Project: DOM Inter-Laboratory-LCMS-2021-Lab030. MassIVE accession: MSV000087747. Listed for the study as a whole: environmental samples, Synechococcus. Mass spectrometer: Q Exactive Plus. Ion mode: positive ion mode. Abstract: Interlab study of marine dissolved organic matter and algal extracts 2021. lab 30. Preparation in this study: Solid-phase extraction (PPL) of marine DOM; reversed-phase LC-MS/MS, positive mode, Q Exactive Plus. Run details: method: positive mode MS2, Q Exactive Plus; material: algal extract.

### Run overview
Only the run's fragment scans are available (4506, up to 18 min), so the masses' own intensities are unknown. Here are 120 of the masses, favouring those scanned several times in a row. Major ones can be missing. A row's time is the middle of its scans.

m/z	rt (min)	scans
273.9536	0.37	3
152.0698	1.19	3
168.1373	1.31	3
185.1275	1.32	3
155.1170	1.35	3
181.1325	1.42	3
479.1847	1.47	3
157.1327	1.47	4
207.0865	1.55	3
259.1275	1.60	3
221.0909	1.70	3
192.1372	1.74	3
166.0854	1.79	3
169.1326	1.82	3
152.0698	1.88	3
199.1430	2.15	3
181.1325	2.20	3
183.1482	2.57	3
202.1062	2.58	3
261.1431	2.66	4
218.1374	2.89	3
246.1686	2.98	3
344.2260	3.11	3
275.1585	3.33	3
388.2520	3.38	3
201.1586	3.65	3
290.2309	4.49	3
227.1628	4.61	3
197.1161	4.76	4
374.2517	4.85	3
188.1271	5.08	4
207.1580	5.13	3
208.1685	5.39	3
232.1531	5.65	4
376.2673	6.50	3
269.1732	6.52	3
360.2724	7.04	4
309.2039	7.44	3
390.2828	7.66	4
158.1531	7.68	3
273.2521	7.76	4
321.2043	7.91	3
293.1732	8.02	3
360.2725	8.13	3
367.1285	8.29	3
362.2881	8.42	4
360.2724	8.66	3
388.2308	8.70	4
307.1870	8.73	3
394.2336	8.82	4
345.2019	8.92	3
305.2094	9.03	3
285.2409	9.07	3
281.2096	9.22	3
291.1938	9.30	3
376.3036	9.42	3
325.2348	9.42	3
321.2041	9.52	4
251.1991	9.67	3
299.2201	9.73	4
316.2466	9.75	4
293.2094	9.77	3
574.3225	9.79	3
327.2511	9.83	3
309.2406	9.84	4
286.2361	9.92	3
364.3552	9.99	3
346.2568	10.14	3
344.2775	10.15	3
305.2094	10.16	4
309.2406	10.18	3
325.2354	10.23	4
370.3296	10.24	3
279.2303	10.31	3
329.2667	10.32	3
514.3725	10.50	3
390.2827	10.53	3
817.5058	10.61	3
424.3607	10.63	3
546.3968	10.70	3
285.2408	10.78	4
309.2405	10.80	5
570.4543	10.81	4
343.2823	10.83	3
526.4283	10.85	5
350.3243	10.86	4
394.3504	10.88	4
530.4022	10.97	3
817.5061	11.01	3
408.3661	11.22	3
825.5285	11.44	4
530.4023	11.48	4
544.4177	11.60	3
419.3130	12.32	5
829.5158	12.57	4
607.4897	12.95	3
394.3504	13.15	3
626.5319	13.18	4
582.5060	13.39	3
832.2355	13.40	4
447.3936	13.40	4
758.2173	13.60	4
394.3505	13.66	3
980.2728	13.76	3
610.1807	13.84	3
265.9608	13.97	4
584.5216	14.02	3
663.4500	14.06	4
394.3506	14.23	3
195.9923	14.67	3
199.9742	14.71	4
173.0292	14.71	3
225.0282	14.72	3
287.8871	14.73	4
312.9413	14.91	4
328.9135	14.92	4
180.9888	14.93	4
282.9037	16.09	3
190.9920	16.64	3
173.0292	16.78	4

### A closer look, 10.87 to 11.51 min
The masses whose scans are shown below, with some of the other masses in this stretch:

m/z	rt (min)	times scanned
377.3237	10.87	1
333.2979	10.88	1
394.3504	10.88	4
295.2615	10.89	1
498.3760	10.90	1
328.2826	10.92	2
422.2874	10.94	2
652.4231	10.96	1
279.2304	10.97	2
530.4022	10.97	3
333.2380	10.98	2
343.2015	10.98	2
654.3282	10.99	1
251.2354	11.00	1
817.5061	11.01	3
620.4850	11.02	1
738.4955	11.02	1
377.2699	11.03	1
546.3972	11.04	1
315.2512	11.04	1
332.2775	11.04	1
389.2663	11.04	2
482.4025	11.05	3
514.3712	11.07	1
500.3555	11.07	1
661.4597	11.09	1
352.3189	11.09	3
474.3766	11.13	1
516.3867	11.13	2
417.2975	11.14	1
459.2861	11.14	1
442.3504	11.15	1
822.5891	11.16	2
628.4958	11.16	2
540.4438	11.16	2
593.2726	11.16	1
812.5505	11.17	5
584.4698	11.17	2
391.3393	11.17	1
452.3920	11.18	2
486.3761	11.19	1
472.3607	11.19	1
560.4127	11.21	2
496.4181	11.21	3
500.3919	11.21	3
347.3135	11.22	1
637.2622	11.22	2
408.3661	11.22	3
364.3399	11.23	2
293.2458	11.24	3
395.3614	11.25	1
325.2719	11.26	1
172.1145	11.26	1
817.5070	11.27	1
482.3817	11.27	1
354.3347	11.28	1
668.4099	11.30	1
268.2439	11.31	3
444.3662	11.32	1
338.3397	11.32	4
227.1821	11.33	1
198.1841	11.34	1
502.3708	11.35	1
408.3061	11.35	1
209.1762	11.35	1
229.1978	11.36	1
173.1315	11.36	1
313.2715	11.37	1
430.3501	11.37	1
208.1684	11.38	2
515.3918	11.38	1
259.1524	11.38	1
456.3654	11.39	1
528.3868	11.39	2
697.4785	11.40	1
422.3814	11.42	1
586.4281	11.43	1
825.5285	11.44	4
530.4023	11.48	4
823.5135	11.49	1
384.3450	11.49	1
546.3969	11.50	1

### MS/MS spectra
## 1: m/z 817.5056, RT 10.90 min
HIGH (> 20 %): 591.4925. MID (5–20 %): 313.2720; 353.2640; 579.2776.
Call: Fragment formulas: 591.4925 C35H68NaO5+, 579.2776 C25H48NaO11S+, 353.2640 C19H38NaO4+, 313.2720 C19H37O3+. Tentatively the lipid SQDG 32:0 (C41H78O12S, [M+Na]+).

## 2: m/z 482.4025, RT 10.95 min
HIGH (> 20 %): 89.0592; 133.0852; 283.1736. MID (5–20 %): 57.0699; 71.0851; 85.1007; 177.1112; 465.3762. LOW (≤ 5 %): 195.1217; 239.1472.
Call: Neutral losses: NH3 to 465.3762. Assigned ions: 283.1736 C12H27O7+, 71.0851 C5H11+. Ion C25H56NO7+, likely [M+NH4]+ of C25H52O7; structure open.
Ranked candidates for C25H52O7 [M+NH4]+:
CCCCCCCCCCCCCOCCOCCOCCOCCOCCOCCO: 27%
CCCCCCCCCCCC(C)OCCOCCOCCOCCOCCOCCO (in silico): 8%
not listed: 65%

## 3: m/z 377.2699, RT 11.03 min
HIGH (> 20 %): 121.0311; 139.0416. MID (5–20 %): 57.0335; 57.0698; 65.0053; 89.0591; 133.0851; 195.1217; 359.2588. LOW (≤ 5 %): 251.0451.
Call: Assigned ions: 359.2588 C20H39O3S+, 139.0416 C4H11O3S+, 121.0311 C4H9O2S+, 65.0053 CH5OS+, 57.0698 C4H9+, 57.0335 C3H5O+. Ion C20H41O4S+; neutral C20H40O4S, RDBE 1; structure open.

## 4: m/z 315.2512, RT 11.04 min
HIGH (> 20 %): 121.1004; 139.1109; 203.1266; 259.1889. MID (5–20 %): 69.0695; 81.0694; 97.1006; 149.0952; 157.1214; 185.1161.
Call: [M+H]+, C18H34O4, CCCCOC(=O)CCCCCCCCC(=O)OCCCC, Dibutyl sebacate [level 2]

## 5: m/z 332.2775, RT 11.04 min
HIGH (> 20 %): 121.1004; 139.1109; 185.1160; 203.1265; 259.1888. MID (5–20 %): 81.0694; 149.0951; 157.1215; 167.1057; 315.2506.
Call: Comes out with scan 4, and together they fit one molecule, C18H34O4, as [M+H]+ there and [M+NH4]+ here. Fragments: 259.1888 C14H27O4+, 203.1265 C10H19O4+, 139.1109 C9H15O+. [M+NH4]+ of C18H34O4: Dibutyl sebacate, CCCCOC(=O)CCCCCCCCC(=O)OCCCC. Class: Fatty Acyls.
Ranked candidates for C18H34O4 [M+NH4]+:
Dibutyl sebacate, CCCCOC(=O)CCCCCCCCC(=O)OCCCC: 94%
not listed: 6%

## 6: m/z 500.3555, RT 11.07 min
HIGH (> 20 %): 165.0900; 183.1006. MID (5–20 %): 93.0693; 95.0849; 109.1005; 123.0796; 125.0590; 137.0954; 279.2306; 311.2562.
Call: Fragment formulas: 311.2562 C19H35O3+, 279.2306 C18H31O2+, 183.1006 C10H15O3+, 165.0900 C10H13O2+, 125.0590 C7H9O2+, 109.1005 C8H13+. Ion C27H50NO7+, likely [M+NH4]+ of C27H46O7; structure open.

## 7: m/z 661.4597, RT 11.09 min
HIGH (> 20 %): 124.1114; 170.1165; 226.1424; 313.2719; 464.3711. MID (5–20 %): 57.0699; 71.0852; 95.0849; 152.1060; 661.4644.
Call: Small ions: 170.1165 C9H16NO2+, 152.1060 C9H14NO+, 124.1114 C8H14N+, 71.0852 C5H11+, 57.0699 C4H9+. Formula candidates: C34H65N2O10+, score 0.20. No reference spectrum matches.

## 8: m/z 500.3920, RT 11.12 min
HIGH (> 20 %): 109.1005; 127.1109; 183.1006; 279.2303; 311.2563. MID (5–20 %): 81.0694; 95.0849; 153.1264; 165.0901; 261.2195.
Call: Assigned product ions: 311.2563 C19H35O3+, 279.2303 C18H31O2+, 109.1005 C8H13+. Ion formula C28H54NO6+; adduct and structure open.

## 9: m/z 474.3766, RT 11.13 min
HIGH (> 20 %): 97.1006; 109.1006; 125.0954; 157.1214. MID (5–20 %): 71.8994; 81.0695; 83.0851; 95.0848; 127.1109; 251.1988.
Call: Tentative composition C26H52NO6+. The call may need more than this one scan.

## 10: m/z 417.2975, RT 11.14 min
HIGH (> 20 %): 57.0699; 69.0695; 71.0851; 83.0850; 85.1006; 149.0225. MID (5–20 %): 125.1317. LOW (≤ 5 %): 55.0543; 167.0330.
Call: Assigned product ions: 149.0225 C8H5O3+, 69.0695 C5H9+. Tentative composition C26H41O4+.

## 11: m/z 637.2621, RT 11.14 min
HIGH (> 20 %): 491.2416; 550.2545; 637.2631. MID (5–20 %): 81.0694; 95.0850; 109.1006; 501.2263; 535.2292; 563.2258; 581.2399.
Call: Tentative composition C36H37N4O7+. The call may need more than this one scan.

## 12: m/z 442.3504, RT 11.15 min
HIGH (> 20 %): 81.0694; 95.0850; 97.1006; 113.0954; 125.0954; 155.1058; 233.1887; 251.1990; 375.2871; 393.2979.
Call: Assigned ions: 393.2979 C24H41O4+, 251.1990 C16H27O2+, 125.0954 C8H13O+. Ion C25H48NO5+, likely [M+NH4]+ of C25H44O5; structure open.

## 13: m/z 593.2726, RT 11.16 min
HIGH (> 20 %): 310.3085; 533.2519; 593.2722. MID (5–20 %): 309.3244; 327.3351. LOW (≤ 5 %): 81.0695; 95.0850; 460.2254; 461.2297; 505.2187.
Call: Level 4: C23H44ClF2N4O9+.

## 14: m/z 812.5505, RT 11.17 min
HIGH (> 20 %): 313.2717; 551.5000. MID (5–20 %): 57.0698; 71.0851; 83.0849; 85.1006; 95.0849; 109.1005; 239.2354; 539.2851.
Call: Assigned product ions: 551.5000 C35H67O4+, 313.2717 C19H37O3+, 239.2354 C16H31O+, 95.0849 C7H11+, 71.0851 C5H11+, 57.0698 C4H9+. [M+NH4]+ of SQDG 16:0_16:0, C41H78O12S (rule-based lipid annotation).

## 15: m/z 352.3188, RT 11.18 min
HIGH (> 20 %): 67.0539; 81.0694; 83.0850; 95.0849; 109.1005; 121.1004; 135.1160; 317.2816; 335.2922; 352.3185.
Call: Ion formula C22H42NO2+; adduct and structure open.

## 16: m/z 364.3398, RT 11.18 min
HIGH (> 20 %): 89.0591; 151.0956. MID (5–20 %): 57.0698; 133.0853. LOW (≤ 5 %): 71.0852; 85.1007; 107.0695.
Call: Fragments: 151.0956 C6H15O4+, 85.1007 C6H13+, 71.0852 C5H11+, 57.0698 C4H9+. Tentatively 2-[2-(2-tetradecoxyethoxy)ethoxy]ethanol, CCCCCCCCCCCCCCOCCOCCOCCO or a related isomer (C20H42O4, [M+NH4]+).

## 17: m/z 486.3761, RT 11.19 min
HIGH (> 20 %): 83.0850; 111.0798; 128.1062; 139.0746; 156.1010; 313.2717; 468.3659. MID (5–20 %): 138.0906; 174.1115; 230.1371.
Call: Peaks explained: 468.3659 C27H50NO5+, 156.1010 C8H14NO2+. Ion C27H52NO6+, likely [M+H]+ of C27H51NO6; structure open.

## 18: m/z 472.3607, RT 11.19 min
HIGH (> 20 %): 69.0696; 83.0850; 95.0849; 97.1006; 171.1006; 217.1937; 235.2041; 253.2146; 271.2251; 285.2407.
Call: Assigned ions: 285.2407 C17H33O3+, 271.2251 C16H31O3+, 253.2146 C16H29O2+, 235.2041 C16H27O+, 217.1937 C16H25+, 83.0850 C6H11+. Tentative composition C26H50NO6+.

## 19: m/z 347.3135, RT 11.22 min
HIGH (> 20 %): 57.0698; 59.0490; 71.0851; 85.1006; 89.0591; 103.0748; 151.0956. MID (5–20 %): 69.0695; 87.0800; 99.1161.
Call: Elutes with scan 16, and together they fit one molecule, C20H42O4, as [M+NH4]+ there and [M+H]+ here. So this ion is probably C20H43O4+.

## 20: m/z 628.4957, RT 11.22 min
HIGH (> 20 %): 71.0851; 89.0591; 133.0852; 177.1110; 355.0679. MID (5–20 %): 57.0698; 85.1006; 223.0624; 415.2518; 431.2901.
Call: Fragment formulas: 177.1110 C8H17O4+, 133.0852 C6H13O3+, 89.0591 C4H9O2+, 71.0851 C5H11+. Ion C32H70NO10+, likely [M+NH4]+ of C32H66O10; structure open. Class: Organooxygen compounds.
Ranked candidates for C32H66O10 [M+NH4]+:
CCCCCCCCCCCCCCOCCOCCOCCOCCOCCOCCOCCOCCOCCO: 50%
not listed: 50%

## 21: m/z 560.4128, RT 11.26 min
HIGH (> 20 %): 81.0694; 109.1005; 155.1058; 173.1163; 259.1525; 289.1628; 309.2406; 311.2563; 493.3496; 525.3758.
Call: Fragments: 525.3758 C30H53O7+, 493.3496 C29H49O6+, 311.2563 C19H35O3+, 289.1628 C14H25O6+, 259.1525 C13H23O5+, 173.1163 C9H17O3+. Ion C30H58NO8+, likely [M+NH4]+ of C30H54O8; structure open.

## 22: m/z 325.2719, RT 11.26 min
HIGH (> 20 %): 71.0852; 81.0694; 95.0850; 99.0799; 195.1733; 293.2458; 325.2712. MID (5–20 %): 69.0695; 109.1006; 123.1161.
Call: Fragment formulas: 195.1733 C13H23O+, 99.0799 C6H11O+, 95.0850 C7H11+, 81.0694 C6H9+. Ion formula C20H37O3+; adduct and structure open.

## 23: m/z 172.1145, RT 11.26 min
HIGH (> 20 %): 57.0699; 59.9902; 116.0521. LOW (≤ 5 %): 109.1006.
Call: Assigned ions: 116.0521 C5H10NS+, 57.0699 C4H9+. Ion C9H18NS+, likely [M+H]+ of C9H17NS; structure open.
Ranked candidates for C9H17NS [M+H]+:
1-isothiocyanato-2,4,4-trimethylpentane, CC(CN=C=S)CC(C)(C)C: 12%
1-isothiocyanatooctane, CCCCCCCCN=C=S: 11%
CC(C)CCCCCN=C=S (in silico): 9%
1-isothiocyanato-2-methylheptane, CCCCCC(C)CN=C=S: 3%
not listed: 65%

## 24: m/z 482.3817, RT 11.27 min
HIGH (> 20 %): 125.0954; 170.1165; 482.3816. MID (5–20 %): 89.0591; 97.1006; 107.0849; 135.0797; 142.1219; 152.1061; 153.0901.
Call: Ion formula C28H52NO5+; adduct and structure open. This ion alone may not settle the call.

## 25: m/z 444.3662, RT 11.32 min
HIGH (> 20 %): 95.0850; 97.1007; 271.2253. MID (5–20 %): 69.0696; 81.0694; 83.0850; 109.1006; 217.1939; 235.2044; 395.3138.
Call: Fragment formulas: 271.2253 C16H31O3+, 97.1007 C7H13+. Ion C25H50NO5+, likely [M+NH4]+ of C25H46O5; structure open.

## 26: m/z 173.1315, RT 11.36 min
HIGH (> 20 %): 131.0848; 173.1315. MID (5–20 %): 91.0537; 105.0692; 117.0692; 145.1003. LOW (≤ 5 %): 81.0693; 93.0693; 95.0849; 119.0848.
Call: Assigned product ions: 145.1003 C11H13+, 131.0848 C10H11+, 117.0692 C9H9+, 91.0537 C7H7+. Ion formula C13H17+; adduct and structure open.

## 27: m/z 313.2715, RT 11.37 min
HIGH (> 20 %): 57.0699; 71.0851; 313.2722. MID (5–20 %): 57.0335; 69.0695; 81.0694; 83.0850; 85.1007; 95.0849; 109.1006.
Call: Fragments: 95.0849 C7H11+, 85.1007 C6H13+, 71.0851 C5H11+, 57.0699 C4H9+. Ion formula C19H37O3+; adduct and structure open.

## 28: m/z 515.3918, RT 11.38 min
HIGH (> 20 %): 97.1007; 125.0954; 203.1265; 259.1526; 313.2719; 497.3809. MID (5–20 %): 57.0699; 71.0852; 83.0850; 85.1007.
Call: Assigned product ions: 497.3809 C29H53O6+, 313.2719 C19H37O3+, 259.1526 C13H23O5+. Ion C29H55O7+, likely [M+H]+ of C29H54O7; structure open.
Ranked candidates for C29H54O7 [M+H]+:
CCCCCCCCCCCCCCCC(=O)OCC(CO)OC(=O)CCCCCCCC(=O)OC (in silico): 6%
CCCCCCCCCCCCCCCC(=O)OC(CO)COC(=O)CCCCCCCC(=O)OC (in silico): 5%
not listed: 89%

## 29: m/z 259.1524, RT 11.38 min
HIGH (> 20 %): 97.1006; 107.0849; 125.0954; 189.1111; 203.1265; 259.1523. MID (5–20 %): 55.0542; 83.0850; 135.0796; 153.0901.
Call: Assigned ions: 125.0954 C8H13O+, 97.1006 C7H13+. Ion formula C13H23O5+; adduct and structure open. Class: Fatty Acyls.

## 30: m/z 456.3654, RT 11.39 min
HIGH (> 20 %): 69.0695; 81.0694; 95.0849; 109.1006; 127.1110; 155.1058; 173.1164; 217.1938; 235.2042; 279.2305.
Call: Assigned ions: 127.1110 C8H15O+, 109.1006 C8H13+. Ion formula C26H50NO5+; adduct and structure open.

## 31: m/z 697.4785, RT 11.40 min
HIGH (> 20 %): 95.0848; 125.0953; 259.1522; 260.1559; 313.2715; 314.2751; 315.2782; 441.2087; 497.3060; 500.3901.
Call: Small ions: 125.0953 C8H13O+, 95.0848 C7H11+. Formula: undetermined. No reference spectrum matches.

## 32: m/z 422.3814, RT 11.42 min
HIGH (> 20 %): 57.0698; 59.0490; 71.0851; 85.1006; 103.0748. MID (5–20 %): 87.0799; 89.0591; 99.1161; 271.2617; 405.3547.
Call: Assigned product ions: 85.1006 C6H13+, 71.0851 C5H11+, 57.0698 C4H9+. Ion C23H52NO5+, likely [M+NH4]+ of C23H48O5; structure open.

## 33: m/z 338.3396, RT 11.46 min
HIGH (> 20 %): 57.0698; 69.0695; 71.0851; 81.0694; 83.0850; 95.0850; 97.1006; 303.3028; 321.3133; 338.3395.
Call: Assigned product ions: 97.1006 C7H13+, 83.0850 C6H11+. FA 22:1 amide, C22H43NO, [M+H]+ (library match). Double-bond position and branching are not determined.

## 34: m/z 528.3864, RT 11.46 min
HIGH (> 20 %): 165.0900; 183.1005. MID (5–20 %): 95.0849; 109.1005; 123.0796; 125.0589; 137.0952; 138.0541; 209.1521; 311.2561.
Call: Peaks explained: 183.1005 C10H15O3+, 165.0900 C10H13O2+. Ion C29H54NO7+, likely [M+NH4]+ of C29H50O7; structure open.

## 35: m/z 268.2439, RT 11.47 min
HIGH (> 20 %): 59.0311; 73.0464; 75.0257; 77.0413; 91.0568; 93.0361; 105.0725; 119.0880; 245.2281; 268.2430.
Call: Formula: undetermined. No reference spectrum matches.

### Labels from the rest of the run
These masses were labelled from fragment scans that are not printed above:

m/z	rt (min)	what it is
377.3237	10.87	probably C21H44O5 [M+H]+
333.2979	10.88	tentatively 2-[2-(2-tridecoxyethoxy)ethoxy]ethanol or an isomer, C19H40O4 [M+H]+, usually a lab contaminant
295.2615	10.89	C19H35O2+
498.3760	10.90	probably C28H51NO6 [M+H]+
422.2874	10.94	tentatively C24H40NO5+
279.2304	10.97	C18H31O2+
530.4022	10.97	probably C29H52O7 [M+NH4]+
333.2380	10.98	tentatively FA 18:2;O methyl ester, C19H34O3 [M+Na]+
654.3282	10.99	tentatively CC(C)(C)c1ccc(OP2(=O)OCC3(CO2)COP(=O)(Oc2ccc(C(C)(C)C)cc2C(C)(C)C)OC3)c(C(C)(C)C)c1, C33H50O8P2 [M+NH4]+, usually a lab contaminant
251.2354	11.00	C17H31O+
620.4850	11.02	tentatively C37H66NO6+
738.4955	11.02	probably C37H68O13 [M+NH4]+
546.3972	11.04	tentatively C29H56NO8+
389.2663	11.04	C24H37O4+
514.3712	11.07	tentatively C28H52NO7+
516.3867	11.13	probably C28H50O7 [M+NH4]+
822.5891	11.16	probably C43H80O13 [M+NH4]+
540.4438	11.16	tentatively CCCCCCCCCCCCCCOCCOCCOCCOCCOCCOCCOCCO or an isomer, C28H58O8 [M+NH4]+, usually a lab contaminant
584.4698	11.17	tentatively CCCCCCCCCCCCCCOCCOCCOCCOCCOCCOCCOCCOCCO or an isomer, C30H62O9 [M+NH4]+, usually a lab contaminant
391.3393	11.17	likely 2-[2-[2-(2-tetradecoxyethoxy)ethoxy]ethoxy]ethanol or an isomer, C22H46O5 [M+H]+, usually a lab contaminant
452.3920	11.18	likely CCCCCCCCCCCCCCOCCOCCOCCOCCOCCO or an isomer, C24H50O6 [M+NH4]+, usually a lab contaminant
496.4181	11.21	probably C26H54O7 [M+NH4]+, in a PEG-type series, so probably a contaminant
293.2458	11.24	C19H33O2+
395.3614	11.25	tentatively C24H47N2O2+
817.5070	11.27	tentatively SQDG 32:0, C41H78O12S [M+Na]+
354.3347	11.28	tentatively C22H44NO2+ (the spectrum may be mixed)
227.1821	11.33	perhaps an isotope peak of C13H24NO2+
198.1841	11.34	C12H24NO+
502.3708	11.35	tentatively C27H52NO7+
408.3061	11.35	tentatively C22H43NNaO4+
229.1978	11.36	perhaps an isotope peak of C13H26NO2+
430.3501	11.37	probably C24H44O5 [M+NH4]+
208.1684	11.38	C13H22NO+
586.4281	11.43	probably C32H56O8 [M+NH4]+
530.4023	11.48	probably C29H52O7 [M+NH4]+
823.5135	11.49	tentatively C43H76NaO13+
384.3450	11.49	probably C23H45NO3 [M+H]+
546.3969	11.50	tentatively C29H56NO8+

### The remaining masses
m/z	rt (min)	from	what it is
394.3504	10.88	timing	probably [M+NH4]+ of the molecule that gives 377.3237 (C21H44O5)
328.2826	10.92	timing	probably [M+NH4]+ of the molecule that gives 333.2380 (tentatively FA 18:2;O methyl ester)
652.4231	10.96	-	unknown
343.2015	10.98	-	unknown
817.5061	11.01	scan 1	tentatively SQDG 32:0, C41H78O12S [M+Na]+
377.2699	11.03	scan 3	C20H41O4S+
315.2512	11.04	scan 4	putatively Dibutyl sebacate, C18H34O4 [M+H]+, usually a lab contaminant
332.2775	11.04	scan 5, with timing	probably [M+NH4]+ of the molecule that gives 315.2512 (putatively Dibutyl sebacate), usually a lab contaminant
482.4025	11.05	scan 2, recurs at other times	probably C25H52O7 [M+NH4]+ (perhaps background, or a peak's tail)
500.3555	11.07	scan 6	probably C27H46O7 [M+NH4]+
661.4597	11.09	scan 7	unknown
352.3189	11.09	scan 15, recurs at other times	C22H42NO2+ (perhaps background, or a peak's tail)
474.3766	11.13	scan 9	tentatively C26H52NO6+
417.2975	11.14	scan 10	tentatively C26H41O4+
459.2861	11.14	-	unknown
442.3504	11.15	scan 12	probably C25H44O5 [M+NH4]+
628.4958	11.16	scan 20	probably C32H66O10 [M+NH4]+, in a PEG-type series, so probably a contaminant
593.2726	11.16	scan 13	C23H44ClF2N4O9+
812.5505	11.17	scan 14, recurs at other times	SQDG 16:0_16:0, C41H78O12S [M+NH4]+ (perhaps background, or a peak's tail)
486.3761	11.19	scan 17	probably C27H51NO6 [M+H]+
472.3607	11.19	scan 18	tentatively C26H50NO6+
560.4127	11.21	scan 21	probably C30H54O8 [M+NH4]+
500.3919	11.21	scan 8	C28H54NO6+
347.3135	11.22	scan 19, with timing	probably [M+H]+ of the molecule that gives 364.3399 (tentatively 2-[2-(2-tetradecoxyethoxy)ethoxy]ethanol or an isomer), usually a lab contaminant
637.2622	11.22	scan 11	tentatively C36H37N4O7+
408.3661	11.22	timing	probably [M+NH4]+ of the molecule that gives 391.3393 (C22H46O5), usually a lab contaminant
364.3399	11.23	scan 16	tentatively 2-[2-(2-tetradecoxyethoxy)ethoxy]ethanol or an isomer, C20H42O4 [M+NH4]+, usually a lab contaminant
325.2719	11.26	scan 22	C20H37O3+
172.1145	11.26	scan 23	probably C9H17NS [M+H]+
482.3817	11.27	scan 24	probably C28H52NO5+
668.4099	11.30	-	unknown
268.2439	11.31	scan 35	unknown
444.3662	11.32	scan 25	probably C25H46O5 [M+NH4]+
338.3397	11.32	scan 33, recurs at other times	putatively FA 22:1 amide, C22H43NO [M+H]+, usually a lab contaminant (perhaps background, or a peak's tail)
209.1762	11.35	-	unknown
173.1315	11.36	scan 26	C13H17+
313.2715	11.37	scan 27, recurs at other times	C19H37O3+ (perhaps background, or a peak's tail)
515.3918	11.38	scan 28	probably C29H54O7 [M+H]+
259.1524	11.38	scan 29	C13H23O5+
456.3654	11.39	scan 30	C26H50NO5+
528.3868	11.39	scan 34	probably C29H50O7 [M+NH4]+
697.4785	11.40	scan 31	unknown
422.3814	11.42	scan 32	probably C23H48O5 [M+NH4]+
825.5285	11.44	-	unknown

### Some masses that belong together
- At 10.87 min, 2 masses probably come from one molecule, C21H44O5: 377.3237 [M+H]+ and 394.3504 [M+NH4]+.
- At 10.98 min, 2 masses probably come from one molecule, tentatively FA 18:2;O methyl ester (C19H34O3): 333.2380 [M+Na]+ and 328.2826 [M+NH4]+.
- At 11.04 min, 2 masses probably come from one molecule, putatively Dibutyl sebacate (C18H34O4), usually a lab contaminant: 315.2512 [M+H]+ and 332.2775 [M+NH4]+.
- At 11.17 min, 2 masses probably come from one molecule, likely 2-[2-[2-(2-tetradecoxyethoxy)ethoxy]ethoxy]ethanol or an isomer (C22H46O5), usually a lab contaminant: 391.3393 [M+H]+ and 408.3661 [M+NH4]+.
- At 11.23 min, 2 masses probably come from one molecule, tentatively 2-[2-(2-tetradecoxyethoxy)ethoxy]ethanol or an isomer (C20H42O4), usually a lab contaminant: 364.3399 [M+NH4]+ and 347.3135 [M+H]+.